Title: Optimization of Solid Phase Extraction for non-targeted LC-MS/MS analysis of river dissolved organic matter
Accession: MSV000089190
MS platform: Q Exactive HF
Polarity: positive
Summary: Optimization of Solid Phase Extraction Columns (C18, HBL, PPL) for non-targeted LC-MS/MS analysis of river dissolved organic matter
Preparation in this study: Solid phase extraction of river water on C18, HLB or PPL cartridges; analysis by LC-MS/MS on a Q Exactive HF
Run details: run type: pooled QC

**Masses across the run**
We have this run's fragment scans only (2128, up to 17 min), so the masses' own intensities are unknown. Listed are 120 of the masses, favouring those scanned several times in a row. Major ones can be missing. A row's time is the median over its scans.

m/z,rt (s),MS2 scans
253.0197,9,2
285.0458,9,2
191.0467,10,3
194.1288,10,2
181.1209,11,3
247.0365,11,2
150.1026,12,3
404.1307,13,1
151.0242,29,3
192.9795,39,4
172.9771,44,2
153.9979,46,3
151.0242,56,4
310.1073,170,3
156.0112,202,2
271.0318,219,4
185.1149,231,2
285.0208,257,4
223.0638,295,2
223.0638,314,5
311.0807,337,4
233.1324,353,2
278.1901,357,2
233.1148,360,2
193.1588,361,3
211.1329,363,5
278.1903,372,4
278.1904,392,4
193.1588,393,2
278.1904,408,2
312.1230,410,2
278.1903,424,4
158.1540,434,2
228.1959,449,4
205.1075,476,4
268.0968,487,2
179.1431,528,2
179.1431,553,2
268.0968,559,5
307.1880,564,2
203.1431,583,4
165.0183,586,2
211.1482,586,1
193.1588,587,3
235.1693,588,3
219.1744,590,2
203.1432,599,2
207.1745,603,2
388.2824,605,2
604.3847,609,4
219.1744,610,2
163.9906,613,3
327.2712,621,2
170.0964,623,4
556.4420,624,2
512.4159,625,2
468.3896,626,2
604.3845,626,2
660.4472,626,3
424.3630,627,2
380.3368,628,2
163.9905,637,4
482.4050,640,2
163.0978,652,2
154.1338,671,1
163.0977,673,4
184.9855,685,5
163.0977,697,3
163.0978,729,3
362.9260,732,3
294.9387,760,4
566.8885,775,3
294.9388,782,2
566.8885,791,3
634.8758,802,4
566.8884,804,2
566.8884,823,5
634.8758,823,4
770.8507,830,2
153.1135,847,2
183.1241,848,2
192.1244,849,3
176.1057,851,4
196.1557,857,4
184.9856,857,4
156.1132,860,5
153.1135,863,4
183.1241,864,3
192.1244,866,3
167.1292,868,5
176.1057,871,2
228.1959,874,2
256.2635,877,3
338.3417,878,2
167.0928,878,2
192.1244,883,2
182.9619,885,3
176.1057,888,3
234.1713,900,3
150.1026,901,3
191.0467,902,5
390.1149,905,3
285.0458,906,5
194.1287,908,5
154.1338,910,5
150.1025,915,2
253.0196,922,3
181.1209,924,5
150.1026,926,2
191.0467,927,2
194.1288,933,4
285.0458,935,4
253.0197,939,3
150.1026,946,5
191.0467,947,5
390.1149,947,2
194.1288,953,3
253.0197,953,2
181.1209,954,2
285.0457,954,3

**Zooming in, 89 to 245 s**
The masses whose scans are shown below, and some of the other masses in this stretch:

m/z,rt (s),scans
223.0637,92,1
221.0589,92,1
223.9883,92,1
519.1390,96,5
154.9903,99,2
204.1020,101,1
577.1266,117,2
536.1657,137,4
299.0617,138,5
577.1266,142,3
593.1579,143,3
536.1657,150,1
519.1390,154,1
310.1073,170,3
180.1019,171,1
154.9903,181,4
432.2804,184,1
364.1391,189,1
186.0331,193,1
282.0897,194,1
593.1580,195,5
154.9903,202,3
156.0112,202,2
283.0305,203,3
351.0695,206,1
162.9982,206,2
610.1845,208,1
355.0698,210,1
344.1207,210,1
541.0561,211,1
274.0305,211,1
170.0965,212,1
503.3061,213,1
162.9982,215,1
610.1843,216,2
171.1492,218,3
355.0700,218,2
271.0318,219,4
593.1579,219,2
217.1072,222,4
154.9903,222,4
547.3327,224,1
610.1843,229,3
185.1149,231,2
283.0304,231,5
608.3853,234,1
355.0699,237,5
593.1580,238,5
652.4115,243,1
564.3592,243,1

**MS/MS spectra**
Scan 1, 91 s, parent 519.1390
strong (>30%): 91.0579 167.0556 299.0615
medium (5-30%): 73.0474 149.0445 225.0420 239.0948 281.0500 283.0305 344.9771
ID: Reads as siloxane background ion. Estimated probability 0.95.

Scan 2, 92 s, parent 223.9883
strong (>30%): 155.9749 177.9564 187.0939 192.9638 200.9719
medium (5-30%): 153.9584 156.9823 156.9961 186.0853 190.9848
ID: Reads as inorganic or metal-containing ion. Estimated probability 0.80.

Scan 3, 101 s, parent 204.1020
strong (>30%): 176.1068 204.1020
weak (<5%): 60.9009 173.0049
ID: C12H14NO2+; most likely C12H13NO2 as [M+H]+. No structure assigned. Estimated probability 0.78.
Assigned peaks:
m/z 176.1068 C11H14NO+ (CO lost)
m/z 204.1020 C12H14NO2+ precursor

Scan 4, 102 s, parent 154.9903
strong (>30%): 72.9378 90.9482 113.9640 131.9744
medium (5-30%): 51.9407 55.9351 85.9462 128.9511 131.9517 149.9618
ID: Reads as inorganic or metal-containing ion. Estimated probability 0.80.

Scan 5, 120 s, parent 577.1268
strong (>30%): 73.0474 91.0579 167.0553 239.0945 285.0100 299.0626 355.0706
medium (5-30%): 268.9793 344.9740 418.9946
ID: Reads as siloxane background ion. Estimated probability 0.95.

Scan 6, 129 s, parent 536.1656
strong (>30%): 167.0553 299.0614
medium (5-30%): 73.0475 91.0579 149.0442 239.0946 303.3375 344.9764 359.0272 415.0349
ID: Reads as siloxane background ion. Estimated probability 0.95.

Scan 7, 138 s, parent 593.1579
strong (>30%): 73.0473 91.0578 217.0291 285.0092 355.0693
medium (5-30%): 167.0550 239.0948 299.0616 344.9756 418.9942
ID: Reads as siloxane background ion. Estimated probability 0.95.

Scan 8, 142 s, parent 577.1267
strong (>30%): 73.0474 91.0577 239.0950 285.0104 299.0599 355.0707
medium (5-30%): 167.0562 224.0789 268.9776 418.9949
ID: Reads as siloxane background ion. Estimated probability 0.95.

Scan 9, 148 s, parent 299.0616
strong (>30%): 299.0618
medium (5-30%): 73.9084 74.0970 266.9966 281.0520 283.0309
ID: Neutral losses: H2O to 281.0520. Formula: undetermined. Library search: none.

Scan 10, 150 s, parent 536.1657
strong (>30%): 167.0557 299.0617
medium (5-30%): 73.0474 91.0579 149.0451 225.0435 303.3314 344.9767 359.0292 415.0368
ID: Reads as siloxane background ion. Estimated probability 0.95.

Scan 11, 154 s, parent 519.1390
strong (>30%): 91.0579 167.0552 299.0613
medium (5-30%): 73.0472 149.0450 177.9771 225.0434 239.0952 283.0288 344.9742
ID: Reads as siloxane background ion. Estimated probability 0.95.

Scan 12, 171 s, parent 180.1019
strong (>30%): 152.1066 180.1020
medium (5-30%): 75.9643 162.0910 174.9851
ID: C10H14NO2+; most likely C10H13NO2 as [M+H]+. No structure assigned. Estimated probability 0.98.
Assigned peaks:
m/z 152.1066 C9H14NO+ (CO lost)
m/z 162.0910 C10H12NO+ (H2O lost)
m/z 180.1020 C10H14NO2+ precursor
Chance of each structure for C10H13NO2 [M+H]+:
0.47 fusaric acid, CCCCc1ccc(C(=O)O)nc1
0.15 CC1CC2CCC(=O)N2C=C1C=O
0.08 2,6-dimethyl-5,6-dihydro-4H-1,4-benzoxazin-3-one, CC1C=CC2=C(C1)NC(=O)C(C)O2
0.30 other

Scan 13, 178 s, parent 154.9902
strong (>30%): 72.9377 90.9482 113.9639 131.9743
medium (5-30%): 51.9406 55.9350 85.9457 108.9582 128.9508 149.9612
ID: Reads as inorganic or metal-containing ion. Estimated probability 0.80.

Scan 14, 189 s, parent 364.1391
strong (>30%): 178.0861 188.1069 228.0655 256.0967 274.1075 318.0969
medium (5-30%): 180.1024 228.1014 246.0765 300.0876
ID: C18H22NO7+; most likely C18H21NO7 as [M+H]+. No structure assigned. Estimated probability 0.93.
Assigned peaks:
m/z 178.0861 C10H12NO2+ (C8H10O5 lost)
m/z 180.1024 C10H14NO2+ (C8H8O5 lost)
m/z 188.1069 C12H14NO+ (C6H8O6 lost)
m/z 228.0655 C13H10NO3+ (C5H12O4 lost)
m/z 228.1014 C14H14NO2+ (C4H8O5 lost)
m/z 246.0765 C13H12NO4+ (C5H10O3 lost)
m/z 256.0967 C15H14NO3+ (C3H8O4 lost)
m/z 274.1075 C15H16NO4+ (C3H6O3 lost)
m/z 300.0876 C16H14NO5+

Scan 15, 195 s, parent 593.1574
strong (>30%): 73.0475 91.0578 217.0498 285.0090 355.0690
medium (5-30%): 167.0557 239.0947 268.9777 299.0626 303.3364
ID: Reads as siloxane background ion. Estimated probability 0.95.

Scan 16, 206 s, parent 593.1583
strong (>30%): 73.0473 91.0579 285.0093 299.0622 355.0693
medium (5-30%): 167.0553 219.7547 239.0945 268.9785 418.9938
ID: Reads as siloxane background ion. Estimated probability 0.95.

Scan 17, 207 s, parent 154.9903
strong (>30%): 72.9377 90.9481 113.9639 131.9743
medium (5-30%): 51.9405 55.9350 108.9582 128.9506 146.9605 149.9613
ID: Reads as inorganic or metal-containing ion. Estimated probability 0.80.

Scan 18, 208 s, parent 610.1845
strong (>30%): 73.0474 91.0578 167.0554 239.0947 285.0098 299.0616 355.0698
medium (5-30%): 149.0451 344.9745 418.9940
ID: Reads as siloxane background ion. Estimated probability 0.95.

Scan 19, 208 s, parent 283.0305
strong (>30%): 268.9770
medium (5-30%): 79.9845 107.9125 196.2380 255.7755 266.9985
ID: Reads as inorganic or metal-containing ion. Estimated probability 0.80.

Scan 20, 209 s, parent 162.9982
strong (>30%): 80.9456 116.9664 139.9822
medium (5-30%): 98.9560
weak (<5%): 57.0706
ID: Reads as inorganic or metal-containing ion. Estimated probability 0.80.

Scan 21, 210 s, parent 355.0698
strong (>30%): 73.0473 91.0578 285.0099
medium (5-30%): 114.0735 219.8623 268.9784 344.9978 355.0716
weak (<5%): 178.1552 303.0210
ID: Reads as siloxane background ion. Estimated probability 0.95.

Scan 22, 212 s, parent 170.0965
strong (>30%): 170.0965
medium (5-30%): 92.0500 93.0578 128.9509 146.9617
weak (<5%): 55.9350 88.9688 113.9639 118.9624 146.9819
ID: Composition C12H12N+; not identified further.

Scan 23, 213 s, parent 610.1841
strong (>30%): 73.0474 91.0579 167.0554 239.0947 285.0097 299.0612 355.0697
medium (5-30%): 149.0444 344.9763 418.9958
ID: Reads as siloxane background ion. Estimated probability 0.95.

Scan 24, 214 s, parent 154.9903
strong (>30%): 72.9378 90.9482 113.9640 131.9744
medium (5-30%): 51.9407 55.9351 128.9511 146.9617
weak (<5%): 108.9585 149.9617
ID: Reads as inorganic or metal-containing ion. Estimated probability 0.80.

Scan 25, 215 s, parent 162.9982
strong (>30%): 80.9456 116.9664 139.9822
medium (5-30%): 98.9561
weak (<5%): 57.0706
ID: Reads as inorganic or metal-containing ion. Estimated probability 0.80.

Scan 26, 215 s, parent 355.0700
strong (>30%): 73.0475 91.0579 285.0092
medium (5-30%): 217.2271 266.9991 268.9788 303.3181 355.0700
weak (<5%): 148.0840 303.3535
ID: Reads as siloxane background ion. Estimated probability 0.95.

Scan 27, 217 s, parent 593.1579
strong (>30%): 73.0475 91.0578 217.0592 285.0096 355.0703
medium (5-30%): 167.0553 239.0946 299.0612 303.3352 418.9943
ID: Reads as siloxane background ion. Estimated probability 0.95.

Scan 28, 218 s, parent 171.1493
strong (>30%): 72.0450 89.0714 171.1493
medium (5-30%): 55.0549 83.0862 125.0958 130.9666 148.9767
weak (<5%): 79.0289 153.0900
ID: C9H19N2O+; most likely C9H18N2O as [M+H]+. No structure assigned. Estimated probability 0.90.
Assigned peaks:
m/z 55.0549 C4H7+ (C5H12N2O lost)
m/z 72.0450 C3H6NO+ (C6H13N lost)
m/z 83.0862 C6H11+ (C3H8N2O lost)
m/z 89.0714 C3H9N2O+ (C6H10 lost)
m/z 125.0958 C8H13O+ (CH6N2 lost)
m/z 171.1493 C9H19N2O+ precursor
Chance of each structure for C9H18N2O [M+H]+:
0.24 3-Cyclohexyl-1,1-dimethylurea, CN(C)C(=O)NC1CCCCC1
0.76 other

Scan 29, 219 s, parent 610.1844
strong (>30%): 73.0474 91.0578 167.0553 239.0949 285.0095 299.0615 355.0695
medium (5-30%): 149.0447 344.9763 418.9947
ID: Reads as siloxane background ion. Estimated probability 0.95.

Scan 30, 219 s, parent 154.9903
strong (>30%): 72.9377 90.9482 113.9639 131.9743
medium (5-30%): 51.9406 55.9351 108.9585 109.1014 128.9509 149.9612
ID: Reads as inorganic or metal-containing ion. Estimated probability 0.80.

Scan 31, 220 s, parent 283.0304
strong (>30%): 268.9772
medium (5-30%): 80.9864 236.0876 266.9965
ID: Reads as inorganic or metal-containing ion. Estimated probability 0.65.

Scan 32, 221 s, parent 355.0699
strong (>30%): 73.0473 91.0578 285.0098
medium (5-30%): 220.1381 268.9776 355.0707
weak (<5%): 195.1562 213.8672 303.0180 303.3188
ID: Reads as siloxane background ion. Estimated probability 0.95.

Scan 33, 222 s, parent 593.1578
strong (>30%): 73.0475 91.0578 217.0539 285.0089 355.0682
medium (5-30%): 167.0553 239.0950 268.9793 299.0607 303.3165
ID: Reads as siloxane background ion. Estimated probability 0.95.

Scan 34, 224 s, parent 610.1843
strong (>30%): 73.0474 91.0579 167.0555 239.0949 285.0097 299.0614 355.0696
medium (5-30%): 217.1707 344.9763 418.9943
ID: Reads as siloxane background ion. Estimated probability 0.95.

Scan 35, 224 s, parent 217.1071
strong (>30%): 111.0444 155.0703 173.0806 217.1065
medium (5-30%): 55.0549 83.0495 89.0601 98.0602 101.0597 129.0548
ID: Tentatively Lactone G (AA-DEG), O=C1CCCCC(=O)OCCOCCO1 (C10H16O5, [M+H]+). Estimated probability 0.61.
Assigned peaks:
m/z 55.0549 C4H7+ (C6H10O5 lost)
m/z 83.0495 C5H7O+ (C5H10O4 lost)
m/z 89.0601 C4H9O2+ (C6H8O3 lost)
m/z 101.0597 C5H9O2+ (C5H8O3 lost)
m/z 111.0444 C6H7O2+ (C4H10O3 lost)
m/z 129.0548 C6H9O3+ (C4H8O2 lost)
m/z 155.0703 C8H11O3+ (C2H6O2 lost)
m/z 173.0806 C8H13O4+ (C2H4O lost)
m/z 217.1065 C10H17O5+ precursor
Chance of each structure for C10H16O5 [M+H]+:
0.61 Lactone G (AA-DEG), O=C1CCCCC(=O)OCCOCCO1
0.39 other

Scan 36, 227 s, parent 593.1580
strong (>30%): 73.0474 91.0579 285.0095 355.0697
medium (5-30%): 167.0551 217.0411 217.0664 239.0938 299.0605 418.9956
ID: Reads as siloxane background ion. Estimated probability 0.95.

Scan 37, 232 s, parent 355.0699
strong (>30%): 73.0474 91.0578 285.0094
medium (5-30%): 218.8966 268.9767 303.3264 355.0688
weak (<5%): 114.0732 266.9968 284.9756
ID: Reads as siloxane background ion. Estimated probability 0.95.

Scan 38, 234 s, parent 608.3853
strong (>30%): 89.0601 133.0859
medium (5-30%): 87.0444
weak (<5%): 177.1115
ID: Best structure, with high confidence: HO-PEG13-OH, OCCOCCOCCOCCOCCOCCOCCOCCOCCOCCOCCOCCOCCO (C26H54O14, [M+NH4]+). Estimated probability 0.96.
Assigned peaks:
m/z 87.0444 C4H7O2+
m/z 89.0601 C4H9O2+ (piece *CCOCCO)
m/z 133.0859 C6H13O3+ (piece *CCOCCOCCO)
Chance of each structure for C26H54O14 [M+NH4]+:
0.96 HO-PEG13-OH, OCCOCCOCCOCCOCCOCCOCCOCCOCCOCCOCCOCCOCCO
0.04 other

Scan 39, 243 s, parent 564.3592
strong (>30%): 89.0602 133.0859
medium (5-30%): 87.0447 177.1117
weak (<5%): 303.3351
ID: Best structure, with high confidence: dodecaethylene glycol, OCCOCCOCCOCCOCCOCCOCCOCCOCCOCCOCCOCCO (C24H50O13, [M+NH4]+). Estimated probability 0.96. Likely class: Organooxygen compounds.
Assigned peaks:
m/z 87.0447 C4H7O2+
m/z 89.0602 C4H9O2+ (piece *CCOCCO)
m/z 133.0859 C6H13O3+ (piece *CCOCCOCCO)
m/z 177.1117 C8H17O4+ (piece *CCOCCOCCOCCO)
Chance of each structure for C24H50O13 [M+NH4]+:
0.96 dodecaethylene glycol, OCCOCCOCCOCCOCCOCCOCCOCCOCCOCCOCCOCCO
0.04 other

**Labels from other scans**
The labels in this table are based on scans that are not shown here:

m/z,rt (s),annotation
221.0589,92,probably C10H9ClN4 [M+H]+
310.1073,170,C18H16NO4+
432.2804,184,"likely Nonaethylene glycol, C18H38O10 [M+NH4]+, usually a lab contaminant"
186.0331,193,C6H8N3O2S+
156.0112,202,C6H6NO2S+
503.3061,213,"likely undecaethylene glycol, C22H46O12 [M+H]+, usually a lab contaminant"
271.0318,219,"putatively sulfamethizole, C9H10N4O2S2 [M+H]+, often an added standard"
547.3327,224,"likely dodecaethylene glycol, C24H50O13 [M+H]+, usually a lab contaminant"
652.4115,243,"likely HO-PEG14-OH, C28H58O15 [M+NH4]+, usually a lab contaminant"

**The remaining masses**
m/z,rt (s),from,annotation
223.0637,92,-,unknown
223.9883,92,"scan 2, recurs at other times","probably an inorganic or metal-containing ion (perhaps background, or a peak's tail)"
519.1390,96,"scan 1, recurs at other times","probably a siloxane background ion (perhaps background, or a peak's tail)"
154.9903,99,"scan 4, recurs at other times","probably an inorganic or metal-containing ion (perhaps background, or a peak's tail)"
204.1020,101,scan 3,probably C12H13NO2 [M+H]+
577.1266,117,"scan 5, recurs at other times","probably a siloxane background ion (perhaps background, or a peak's tail)"
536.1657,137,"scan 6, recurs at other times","probably a siloxane background ion (perhaps background, or a peak's tail)"
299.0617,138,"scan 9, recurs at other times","unknown (perhaps background, or a peak's tail)"
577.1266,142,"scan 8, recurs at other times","probably a siloxane background ion (perhaps background, or a peak's tail)"
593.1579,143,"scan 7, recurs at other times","probably a siloxane background ion (perhaps background, or a peak's tail)"
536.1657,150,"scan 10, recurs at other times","probably a siloxane background ion (perhaps background, or a peak's tail)"
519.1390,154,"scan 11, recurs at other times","probably a siloxane background ion (perhaps background, or a peak's tail)"
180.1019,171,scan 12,probably C10H13NO2 [M+H]+
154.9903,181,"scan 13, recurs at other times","probably an inorganic or metal-containing ion (perhaps background, or a peak's tail)"
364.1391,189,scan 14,probably C18H21NO7 [M+H]+
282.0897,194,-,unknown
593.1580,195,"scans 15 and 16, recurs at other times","probably a siloxane background ion (perhaps background, or a peak's tail)"
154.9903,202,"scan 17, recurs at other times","probably an inorganic or metal-containing ion (perhaps background, or a peak's tail)"
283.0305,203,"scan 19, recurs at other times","probably an inorganic or metal-containing ion (perhaps background, or a peak's tail)"
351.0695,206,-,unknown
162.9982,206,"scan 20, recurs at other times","probably an inorganic or metal-containing ion (perhaps background, or a peak's tail)"
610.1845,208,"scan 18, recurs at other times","probably a siloxane background ion (perhaps background, or a peak's tail)"
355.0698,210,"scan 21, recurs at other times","probably a siloxane background ion (perhaps background, or a peak's tail)"
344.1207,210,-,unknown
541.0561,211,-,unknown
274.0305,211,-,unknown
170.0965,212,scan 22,probably C12H12N+
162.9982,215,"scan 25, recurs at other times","probably an inorganic or metal-containing ion (perhaps background, or a peak's tail)"
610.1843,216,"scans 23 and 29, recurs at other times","probably a siloxane background ion (perhaps background, or a peak's tail)"
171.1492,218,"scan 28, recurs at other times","probably C9H18N2O [M+H]+ (perhaps background, or a peak's tail)"
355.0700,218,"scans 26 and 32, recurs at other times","probably a siloxane background ion (perhaps background, or a peak's tail)"
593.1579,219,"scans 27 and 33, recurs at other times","probably a siloxane background ion (perhaps background, or a peak's tail)"
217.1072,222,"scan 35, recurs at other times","tentatively Lactone G (AA-DEG), C10H16O5 [M+H]+, usually a lab contaminant (perhaps background, or a peak's tail)"
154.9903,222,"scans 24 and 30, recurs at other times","probably an inorganic or metal-containing ion (perhaps background, or a peak's tail)"
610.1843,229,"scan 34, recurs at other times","probably a siloxane background ion (perhaps background, or a peak's tail)"
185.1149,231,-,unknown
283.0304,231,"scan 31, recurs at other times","probably an inorganic or metal-containing ion (perhaps background, or a peak's tail)"
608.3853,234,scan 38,"HO-PEG13-OH, C26H54O14 [M+NH4]+, usually a lab contaminant"
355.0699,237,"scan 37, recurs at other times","probably a siloxane background ion (perhaps background, or a peak's tail)"
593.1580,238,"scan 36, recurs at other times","probably a siloxane background ion (perhaps background, or a peak's tail)"
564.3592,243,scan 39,"dodecaethylene glycol, C24H50O13 [M+NH4]+, usually a lab contaminant"